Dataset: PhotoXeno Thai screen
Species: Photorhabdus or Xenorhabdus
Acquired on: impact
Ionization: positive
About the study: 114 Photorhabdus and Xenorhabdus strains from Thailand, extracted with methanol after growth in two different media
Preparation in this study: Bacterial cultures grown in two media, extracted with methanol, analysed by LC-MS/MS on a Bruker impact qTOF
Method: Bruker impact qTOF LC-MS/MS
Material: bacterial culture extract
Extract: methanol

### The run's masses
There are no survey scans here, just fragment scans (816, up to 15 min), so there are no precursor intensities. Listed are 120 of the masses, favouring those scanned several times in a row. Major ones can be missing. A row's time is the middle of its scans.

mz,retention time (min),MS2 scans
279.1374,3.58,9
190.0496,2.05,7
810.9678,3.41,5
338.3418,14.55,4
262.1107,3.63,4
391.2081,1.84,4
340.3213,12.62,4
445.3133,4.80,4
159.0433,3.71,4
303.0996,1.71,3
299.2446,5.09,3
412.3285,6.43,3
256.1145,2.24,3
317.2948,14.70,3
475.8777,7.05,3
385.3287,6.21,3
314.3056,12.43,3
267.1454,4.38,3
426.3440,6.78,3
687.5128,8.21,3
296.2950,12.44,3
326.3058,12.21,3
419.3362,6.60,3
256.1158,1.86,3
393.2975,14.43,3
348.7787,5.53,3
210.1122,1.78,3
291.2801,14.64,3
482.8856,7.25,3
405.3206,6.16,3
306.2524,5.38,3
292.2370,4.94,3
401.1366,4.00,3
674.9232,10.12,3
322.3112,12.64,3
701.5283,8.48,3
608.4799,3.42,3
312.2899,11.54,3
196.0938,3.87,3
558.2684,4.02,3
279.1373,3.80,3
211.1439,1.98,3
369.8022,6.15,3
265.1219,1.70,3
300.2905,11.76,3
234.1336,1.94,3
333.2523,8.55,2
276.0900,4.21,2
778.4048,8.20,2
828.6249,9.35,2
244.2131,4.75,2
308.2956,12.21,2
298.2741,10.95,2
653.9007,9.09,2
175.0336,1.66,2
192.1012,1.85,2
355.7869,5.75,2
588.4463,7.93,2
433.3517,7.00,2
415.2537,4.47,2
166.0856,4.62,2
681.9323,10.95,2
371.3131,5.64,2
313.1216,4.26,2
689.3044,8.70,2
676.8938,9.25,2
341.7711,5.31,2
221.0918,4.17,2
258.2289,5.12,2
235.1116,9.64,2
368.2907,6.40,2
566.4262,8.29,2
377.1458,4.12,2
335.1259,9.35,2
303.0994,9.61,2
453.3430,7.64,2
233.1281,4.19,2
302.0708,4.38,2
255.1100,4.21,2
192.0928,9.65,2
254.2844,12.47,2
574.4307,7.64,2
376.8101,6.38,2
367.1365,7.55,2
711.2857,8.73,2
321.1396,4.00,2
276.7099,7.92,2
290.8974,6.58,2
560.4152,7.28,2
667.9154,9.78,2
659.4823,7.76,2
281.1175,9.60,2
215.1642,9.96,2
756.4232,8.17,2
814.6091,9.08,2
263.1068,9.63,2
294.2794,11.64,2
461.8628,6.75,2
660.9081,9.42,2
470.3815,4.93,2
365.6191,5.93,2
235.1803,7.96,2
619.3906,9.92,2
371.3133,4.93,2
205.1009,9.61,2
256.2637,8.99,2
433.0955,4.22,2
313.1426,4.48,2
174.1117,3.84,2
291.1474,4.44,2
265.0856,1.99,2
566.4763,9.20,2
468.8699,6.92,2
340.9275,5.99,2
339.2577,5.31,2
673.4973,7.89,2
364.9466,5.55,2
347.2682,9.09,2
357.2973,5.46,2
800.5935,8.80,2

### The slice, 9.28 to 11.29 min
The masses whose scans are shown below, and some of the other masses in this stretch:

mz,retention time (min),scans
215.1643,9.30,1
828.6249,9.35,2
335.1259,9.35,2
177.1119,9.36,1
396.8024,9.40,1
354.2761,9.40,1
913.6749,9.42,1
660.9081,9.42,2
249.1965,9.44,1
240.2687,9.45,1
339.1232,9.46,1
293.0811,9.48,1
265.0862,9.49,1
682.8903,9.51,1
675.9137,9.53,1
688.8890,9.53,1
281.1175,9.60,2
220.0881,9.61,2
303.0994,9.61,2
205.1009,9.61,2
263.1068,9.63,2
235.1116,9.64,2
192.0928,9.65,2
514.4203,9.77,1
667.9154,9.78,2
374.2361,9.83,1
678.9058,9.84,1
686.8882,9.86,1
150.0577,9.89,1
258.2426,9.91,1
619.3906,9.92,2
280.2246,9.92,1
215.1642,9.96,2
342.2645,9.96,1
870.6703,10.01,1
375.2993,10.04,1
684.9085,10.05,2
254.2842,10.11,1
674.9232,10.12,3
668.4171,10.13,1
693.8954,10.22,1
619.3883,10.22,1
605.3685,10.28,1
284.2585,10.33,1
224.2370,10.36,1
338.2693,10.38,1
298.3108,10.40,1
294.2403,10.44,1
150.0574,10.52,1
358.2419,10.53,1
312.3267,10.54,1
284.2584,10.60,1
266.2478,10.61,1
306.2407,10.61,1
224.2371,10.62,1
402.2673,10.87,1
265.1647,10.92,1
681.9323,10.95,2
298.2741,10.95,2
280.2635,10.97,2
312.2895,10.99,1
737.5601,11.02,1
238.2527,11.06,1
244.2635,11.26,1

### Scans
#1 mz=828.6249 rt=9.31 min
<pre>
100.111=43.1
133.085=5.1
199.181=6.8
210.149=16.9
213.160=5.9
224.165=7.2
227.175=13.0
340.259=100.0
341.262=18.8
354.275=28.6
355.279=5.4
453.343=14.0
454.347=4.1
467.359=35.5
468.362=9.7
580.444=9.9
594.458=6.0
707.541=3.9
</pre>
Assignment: Tentative composition C46H82N7O6+. Confidence 0.51.
Fragment ions:
100.111: C6H14N+
199.181: C11H23N2O+
210.149: C12H20NO2+
213.160: C11H21N2O2+
224.165: C13H22NO2+

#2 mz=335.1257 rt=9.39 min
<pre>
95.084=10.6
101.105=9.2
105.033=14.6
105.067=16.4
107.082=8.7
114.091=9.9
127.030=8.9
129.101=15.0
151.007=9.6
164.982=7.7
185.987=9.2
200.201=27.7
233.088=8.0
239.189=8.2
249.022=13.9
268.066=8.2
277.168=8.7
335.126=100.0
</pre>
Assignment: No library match. Formula: undetermined. Low-mass fragments fit 101.105 C5H13N2+.

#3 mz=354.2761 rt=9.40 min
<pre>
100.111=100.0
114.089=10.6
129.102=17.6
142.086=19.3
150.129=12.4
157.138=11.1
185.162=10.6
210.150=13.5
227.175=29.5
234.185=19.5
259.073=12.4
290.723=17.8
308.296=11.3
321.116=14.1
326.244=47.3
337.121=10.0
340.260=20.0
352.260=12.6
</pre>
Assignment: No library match. Formula: undetermined. Neutral losses: C2H4 to 326.244. Low-mass fragments fit 100.111 C6H14N+.

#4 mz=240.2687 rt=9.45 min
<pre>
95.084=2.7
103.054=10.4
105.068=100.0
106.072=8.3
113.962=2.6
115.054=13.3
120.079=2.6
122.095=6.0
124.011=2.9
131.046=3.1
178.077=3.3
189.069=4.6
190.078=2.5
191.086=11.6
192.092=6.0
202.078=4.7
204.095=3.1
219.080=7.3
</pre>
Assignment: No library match. Ranked ion formulas (unconfirmed): C16H34N+ 0.35.

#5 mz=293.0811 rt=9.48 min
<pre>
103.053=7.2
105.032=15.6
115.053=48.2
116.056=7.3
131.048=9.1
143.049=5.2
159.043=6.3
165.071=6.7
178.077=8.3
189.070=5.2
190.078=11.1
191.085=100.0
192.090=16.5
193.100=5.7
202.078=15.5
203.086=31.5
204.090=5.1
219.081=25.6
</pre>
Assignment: Likely formula C18H12O4 ([M+H]+, ion C18H13O4+). Confidence 0.94.
Chance of each structure for C18H12O4 [M+H]+:
0.17 O=C1OC(=O)C2C1C1OC2(c2ccccc2)c2ccccc21
0.14 Ralfuranone I, O=C(O)C1=C(c2ccccc2)C(=Cc2ccccc2)C(=O)O1
0.04 3,6-diphenylcyclohexane-1,2,4,5-tetrone, O=C1C(=O)C(c2ccccc2)C(=O)C(=O)C1c1ccccc1
0.65 other
Fragment ions:
103.053: C8H7+
105.032: C7H5O+
115.053: C9H7+
131.048: C9H7O+
143.049: C10H7O+
159.043: C10H7O2+
189.070: C15H9+
191.085: C15H11+
193.100: C15H13+
203.086: C16H11+
219.081: C16H11O+

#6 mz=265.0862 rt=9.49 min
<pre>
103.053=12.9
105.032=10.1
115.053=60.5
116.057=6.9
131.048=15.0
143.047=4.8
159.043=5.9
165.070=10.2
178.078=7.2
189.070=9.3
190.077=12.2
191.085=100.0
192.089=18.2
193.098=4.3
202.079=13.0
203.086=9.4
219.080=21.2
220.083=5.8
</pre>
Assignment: Composition C17H13O3+; not identified further. Confidence 1.00.
Fragment ions:
103.053: C8H7+
105.032: C7H5O+
115.053: C9H7+
131.048: C9H7O+
143.047: C10H7O+
159.043: C10H7O2+
165.070: C13H9+
189.070: C15H9+
191.085: C15H11+
203.086: C16H11+
219.080: C16H11O+

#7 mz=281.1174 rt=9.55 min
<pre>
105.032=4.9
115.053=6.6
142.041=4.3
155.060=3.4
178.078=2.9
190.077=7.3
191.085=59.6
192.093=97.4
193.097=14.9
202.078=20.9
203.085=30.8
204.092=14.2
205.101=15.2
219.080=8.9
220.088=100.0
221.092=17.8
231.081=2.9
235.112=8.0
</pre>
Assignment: Level 2: xenofuranone | C18H16O3 | [M+H]+ | COC1=C(c2ccccc2)C(Cc2ccccc2)OC1=O.
Fragment ions:
105.032: C7H5O+
115.053: C9H7+
191.085: C15H11+
203.085: C16H11+
205.101: C16H13+
219.080: C16H11O+
231.081: C17H11O+
235.112: C17H15O+

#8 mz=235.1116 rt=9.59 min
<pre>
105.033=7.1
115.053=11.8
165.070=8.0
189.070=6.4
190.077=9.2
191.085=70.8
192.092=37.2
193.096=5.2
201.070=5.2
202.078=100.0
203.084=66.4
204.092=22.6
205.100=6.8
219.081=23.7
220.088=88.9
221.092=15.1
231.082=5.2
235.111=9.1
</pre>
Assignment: Composition C17H15O+; not identified further. Confidence 1.00.
Fragment ions:
105.033: C7H5O+
115.053: C9H7+
165.070: C13H9+
189.070: C15H9+
191.085: C15H11+
201.070: C16H9+
203.084: C16H11+
205.100: C16H13+
219.081: C16H11O+
235.111: C17H15O+ precursor

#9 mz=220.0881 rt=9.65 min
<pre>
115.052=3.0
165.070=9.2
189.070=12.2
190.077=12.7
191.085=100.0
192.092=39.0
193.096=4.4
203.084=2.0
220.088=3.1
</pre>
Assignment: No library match. Formula: undetermined. Neutral losses: CO to 192.092, CH2O to 190.077.

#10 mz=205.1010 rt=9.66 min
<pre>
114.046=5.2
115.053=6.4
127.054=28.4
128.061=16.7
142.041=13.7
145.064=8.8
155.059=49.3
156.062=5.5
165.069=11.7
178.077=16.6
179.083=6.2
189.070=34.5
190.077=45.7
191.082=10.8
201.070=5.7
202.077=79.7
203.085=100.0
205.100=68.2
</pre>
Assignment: Tentative composition C16H13+.

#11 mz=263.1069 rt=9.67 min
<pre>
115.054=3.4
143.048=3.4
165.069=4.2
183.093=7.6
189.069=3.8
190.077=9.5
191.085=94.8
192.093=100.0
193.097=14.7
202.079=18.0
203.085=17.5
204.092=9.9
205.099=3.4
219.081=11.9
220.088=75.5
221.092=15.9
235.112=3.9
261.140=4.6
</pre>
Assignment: Elutes with scan 7, and together they fit one molecule, C18H16O3, as [M+H]+ there and [M+H-H2O]+ here. Without that clue: Likely calcium adduct ion: CaC11H24O2Cl+. Confidence 0.54.

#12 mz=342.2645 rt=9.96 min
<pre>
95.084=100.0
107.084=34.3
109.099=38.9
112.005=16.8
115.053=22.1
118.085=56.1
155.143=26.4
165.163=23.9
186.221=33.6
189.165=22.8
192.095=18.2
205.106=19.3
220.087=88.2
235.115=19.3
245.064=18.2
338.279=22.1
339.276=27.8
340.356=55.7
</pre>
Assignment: Tentative composition C19H36NO4+. This scan alone may not settle the call.

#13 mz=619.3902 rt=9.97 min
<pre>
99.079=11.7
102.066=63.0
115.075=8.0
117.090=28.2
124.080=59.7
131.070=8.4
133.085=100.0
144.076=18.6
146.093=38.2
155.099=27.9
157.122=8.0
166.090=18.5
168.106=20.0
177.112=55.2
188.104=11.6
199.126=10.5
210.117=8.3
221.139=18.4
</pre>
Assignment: Tentative composition C28H59O14+. Confidence 0.56.
Fragment ions:
99.079: C6H11O+
115.075: C6H11O2+
117.090: C6H13O2+
131.070: C6H11O3+
133.085: C6H13O3+
157.122: C9H17O2+
177.112: C8H17O4+
221.139: C10H21O5+

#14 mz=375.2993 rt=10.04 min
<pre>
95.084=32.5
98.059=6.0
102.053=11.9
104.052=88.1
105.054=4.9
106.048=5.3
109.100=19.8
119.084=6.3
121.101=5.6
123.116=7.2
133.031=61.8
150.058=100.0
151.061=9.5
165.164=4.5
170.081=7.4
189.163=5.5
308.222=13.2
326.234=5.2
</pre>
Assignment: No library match. Formula: undetermined. Low-mass fragments fit 106.048 C3H8NO3+, 102.053 C4H8NO2+.

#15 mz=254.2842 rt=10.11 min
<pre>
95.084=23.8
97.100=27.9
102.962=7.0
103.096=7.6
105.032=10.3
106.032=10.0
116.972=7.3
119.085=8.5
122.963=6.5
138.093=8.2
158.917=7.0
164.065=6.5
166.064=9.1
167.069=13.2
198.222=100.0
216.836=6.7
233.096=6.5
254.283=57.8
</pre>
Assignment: Tentative composition C17H36N+. Confidence 0.58.
Fragment ions:
95.084: C7H11+
97.100: C7H13+
198.222: C13H28N+
254.283: C17H36N+ precursor

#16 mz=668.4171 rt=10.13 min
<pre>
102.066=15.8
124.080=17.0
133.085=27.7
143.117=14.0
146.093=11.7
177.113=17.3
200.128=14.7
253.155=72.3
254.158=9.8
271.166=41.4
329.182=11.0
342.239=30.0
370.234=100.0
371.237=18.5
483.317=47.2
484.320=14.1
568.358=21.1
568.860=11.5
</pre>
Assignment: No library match. Ranked ion formulas (unconfirmed): C32H62NO13+ 0.24.

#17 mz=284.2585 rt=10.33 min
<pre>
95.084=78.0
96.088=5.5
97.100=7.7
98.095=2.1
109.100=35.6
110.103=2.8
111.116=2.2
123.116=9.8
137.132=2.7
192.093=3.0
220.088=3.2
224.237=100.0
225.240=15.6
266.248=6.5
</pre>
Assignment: Tentative composition C17H34NO2+. Confidence 0.61.
Fragment ions:
95.084: C7H11+
97.100: C7H13+
109.100: C8H13+
123.116: C9H15+
224.237: C15H30N+
266.248: C17H32NO+

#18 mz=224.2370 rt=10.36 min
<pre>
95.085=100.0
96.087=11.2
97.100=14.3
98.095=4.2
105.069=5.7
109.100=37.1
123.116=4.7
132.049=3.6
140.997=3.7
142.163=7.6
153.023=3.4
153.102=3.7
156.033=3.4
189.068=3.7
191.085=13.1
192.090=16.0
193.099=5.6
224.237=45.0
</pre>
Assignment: Tentative composition C15H30N+. Confidence 0.78.
Fragment ions:
95.085: C7H11+
97.100: C7H13+
98.095: C6H12N+
109.100: C8H13+
123.116: C9H15+
224.237: C15H30N+ precursor

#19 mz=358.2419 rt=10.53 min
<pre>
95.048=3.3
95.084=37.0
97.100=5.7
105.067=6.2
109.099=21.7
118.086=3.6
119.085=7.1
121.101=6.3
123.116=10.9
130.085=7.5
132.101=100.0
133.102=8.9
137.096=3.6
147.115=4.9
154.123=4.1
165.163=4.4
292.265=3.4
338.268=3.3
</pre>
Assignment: Tentative composition C19H36NO3S+. Confidence 0.51.
Fragment ions:
95.084: C7H11+
97.100: C7H13+
105.067: C8H9+
109.099: C8H13+
119.085: C9H11+
121.101: C9H13+
123.116: C9H15+
130.085: C6H12NO2+
132.101: C6H14NO2+
147.115: C11H15+
154.123: C9H16NO+
165.163: C12H21+

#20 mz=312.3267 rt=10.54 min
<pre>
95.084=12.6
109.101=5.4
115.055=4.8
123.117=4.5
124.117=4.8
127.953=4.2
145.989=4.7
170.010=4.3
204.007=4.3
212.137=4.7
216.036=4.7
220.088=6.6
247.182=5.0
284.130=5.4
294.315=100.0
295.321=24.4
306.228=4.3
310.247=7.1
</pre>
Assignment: Tentative composition C20H42NO+. Confidence 0.73.
Fragment ions:
95.084: C7H11+
109.101: C8H13+
123.117: C9H15+
294.315: C20H40N+

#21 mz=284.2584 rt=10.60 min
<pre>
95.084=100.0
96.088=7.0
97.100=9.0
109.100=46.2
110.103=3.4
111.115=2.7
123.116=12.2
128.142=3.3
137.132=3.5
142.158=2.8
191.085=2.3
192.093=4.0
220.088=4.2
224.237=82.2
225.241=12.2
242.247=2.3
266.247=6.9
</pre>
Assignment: Tentative composition C17H34NO2+. Confidence 0.61.
Fragment ions:
95.084: C7H11+
97.100: C7H13+
109.100: C8H13+
123.116: C9H15+
224.237: C15H30N+
266.247: C17H32NO+

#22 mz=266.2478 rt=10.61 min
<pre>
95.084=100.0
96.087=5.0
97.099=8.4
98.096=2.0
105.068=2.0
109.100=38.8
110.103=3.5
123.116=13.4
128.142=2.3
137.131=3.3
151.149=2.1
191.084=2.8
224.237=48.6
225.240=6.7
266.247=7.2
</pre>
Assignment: Composition C17H32NO+; not identified further. Confidence 0.99.
Fragment ions:
95.084: C7H11+
97.099: C7H13+
109.100: C8H13+
123.116: C9H15+
224.237: C15H30N+
266.247: C17H32NO+ precursor

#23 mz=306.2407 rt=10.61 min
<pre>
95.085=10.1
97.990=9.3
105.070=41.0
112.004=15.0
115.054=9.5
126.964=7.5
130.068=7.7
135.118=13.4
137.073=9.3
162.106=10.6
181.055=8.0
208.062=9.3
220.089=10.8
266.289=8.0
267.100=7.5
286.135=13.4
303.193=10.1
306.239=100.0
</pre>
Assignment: Tentative composition C19H32NO2+.

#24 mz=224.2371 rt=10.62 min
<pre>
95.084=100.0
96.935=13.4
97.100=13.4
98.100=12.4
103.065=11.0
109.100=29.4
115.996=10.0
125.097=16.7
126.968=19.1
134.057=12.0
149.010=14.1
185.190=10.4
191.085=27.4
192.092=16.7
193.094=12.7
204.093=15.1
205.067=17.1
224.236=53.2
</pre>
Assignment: Tentative composition C15H30N+. Much of the strong signal is not assigned to this ion.

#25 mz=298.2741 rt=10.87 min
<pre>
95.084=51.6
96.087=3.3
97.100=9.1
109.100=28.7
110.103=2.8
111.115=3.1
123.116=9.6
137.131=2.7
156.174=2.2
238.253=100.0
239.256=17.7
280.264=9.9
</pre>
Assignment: Likely formula C18H35NO2 ([M+H]+, ion C18H36NO2+). Confidence 0.73.
Chance of each structure for C18H35NO2 [M+H]+:
0.12 CC(=O)NCCCCCCCC=CCCCCCCCO (in silico)
0.03 C=CCCCCCCCCCCCC(O)C(C)NC(C)=O (in silico)
0.85 other
Fragment ions:
95.084: C7H11+
97.100: C7H13+
109.100: C8H13+
123.116: C9H15+
238.253: C16H32N+
280.264: C18H34NO+

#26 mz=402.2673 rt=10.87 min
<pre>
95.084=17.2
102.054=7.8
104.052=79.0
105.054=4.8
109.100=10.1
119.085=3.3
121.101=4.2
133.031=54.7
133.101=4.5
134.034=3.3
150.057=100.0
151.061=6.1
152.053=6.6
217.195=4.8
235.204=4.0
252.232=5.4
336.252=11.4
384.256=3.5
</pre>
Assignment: Likely formula C21H39NO4S ([M+H]+, ion C21H40NO4S+). Confidence 0.99.
Fragment ions:
95.084: C7H11+
102.054: C4H8NO2+
104.052: C4H10NS+
109.100: C8H13+
121.101: C9H13+
133.031: C5H9O2S+
133.101: C10H13+
150.057: C5H12NO2S+
152.053: C8H10NS+
235.204: C16H27O+
252.232: C16H30NO+

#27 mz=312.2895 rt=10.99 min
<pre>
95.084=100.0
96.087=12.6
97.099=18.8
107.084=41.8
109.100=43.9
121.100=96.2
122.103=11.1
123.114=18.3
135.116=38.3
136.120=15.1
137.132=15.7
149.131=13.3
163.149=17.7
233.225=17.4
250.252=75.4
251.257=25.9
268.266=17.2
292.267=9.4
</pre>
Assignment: Tentative composition C19H38NO2+. Confidence 0.59.
Fragment ions:
95.084: C7H11+
97.099: C7H13+
107.084: C8H11+
109.100: C8H13+
121.100: C9H13+
123.114: C9H15+
135.116: C10H15+
137.132: C10H17+
149.131: C11H17+
163.149: C12H19+
233.225: C17H29+
250.252: C17H32N+

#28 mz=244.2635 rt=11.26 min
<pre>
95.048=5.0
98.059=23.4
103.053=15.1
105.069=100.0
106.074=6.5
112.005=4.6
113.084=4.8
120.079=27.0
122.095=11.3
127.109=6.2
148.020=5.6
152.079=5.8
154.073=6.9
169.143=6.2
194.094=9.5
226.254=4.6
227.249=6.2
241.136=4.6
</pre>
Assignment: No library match. Ranked ion formulas (unconfirmed): C15H34NO+ 0.75. Top candidate: [M+H]+ of C15H33NO. If C15H34NO+: peaks explained: 226.254 C15H32N+, 127.109 C8H15O+.

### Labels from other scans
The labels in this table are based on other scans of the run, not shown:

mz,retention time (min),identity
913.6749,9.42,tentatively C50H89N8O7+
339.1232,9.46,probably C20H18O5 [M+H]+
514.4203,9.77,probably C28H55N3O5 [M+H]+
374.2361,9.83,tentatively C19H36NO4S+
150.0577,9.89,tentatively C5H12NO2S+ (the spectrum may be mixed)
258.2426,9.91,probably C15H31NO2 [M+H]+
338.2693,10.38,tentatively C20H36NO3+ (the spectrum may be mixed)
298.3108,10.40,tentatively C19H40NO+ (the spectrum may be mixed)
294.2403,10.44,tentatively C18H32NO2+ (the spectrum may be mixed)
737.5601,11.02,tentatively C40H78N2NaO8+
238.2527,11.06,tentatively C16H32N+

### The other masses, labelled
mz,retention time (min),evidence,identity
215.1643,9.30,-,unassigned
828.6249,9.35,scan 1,tentatively C46H82N7O6+
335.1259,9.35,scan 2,unassigned
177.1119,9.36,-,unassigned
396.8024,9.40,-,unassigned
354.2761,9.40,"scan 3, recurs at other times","unassigned (perhaps background, or a peak's tail)"
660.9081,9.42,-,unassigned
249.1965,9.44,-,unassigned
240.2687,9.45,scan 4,unassigned
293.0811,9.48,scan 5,probably C18H12O4 [M+H]+
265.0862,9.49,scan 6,C17H13O3+
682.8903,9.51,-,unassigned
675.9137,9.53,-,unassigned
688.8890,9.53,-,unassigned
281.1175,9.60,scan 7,"putatively xenofuranone, C18H16O3 [M+H]+"
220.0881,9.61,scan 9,unassigned
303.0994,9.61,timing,probably [M+Na]+ of the molecule that gives 281.1175 (putatively xenofuranone)
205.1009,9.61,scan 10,tentatively C16H13+
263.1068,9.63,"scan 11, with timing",probably [M+H-H2O]+ of the molecule that gives 281.1175 (putatively xenofuranone)
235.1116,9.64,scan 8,C17H15O+
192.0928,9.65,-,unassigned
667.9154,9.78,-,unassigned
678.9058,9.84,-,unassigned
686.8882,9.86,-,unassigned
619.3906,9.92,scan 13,tentatively C28H59O14+
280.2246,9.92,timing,probably [M+Na]+ of the molecule that gives 258.2426 (C15H31NO2)
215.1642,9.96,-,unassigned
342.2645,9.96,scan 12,tentatively C19H36NO4+
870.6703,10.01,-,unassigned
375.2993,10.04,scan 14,unassigned
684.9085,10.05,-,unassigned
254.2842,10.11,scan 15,tentatively C17H36N+
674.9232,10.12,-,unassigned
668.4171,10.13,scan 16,unassigned
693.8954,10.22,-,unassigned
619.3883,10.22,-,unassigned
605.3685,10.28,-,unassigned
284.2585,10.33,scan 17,tentatively C17H34NO2+
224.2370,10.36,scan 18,tentatively C15H30N+
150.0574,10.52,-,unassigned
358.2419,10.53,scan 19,tentatively C19H36NO3S+
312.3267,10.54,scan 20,tentatively C20H42NO+
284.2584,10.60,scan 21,tentatively C17H34NO2+
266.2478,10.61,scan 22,C17H32NO+
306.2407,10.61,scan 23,tentatively C19H32NO2+
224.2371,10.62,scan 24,tentatively C15H30N+ (the spectrum may be mixed)
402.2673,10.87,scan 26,probably C21H39NO4S [M+H]+
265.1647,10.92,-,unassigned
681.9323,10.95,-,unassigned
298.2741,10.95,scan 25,probably C18H35NO2 [M+H]+
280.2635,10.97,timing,probably [M+H-H2O]+ of the molecule that gives 298.2741 (C18H35NO2)
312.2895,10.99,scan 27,tentatively C19H38NO2+
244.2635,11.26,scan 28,unassigned

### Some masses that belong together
- At 9.60 min, 3 masses probably come from one molecule, putatively xenofuranone (C18H16O3): 281.1175 [M+H]+, 303.0994 [M+Na]+ and 263.1068 [M+H-H2O]+.
- At 9.91 min, 2 masses probably come from one molecule, C15H31NO2: 258.2426 [M+H]+ and 280.2246 [M+Na]+.
- At 10.95 min, 2 masses probably come from one molecule, C18H35NO2: 298.2741 [M+H]+ and 280.2635 [M+H-H2O]+.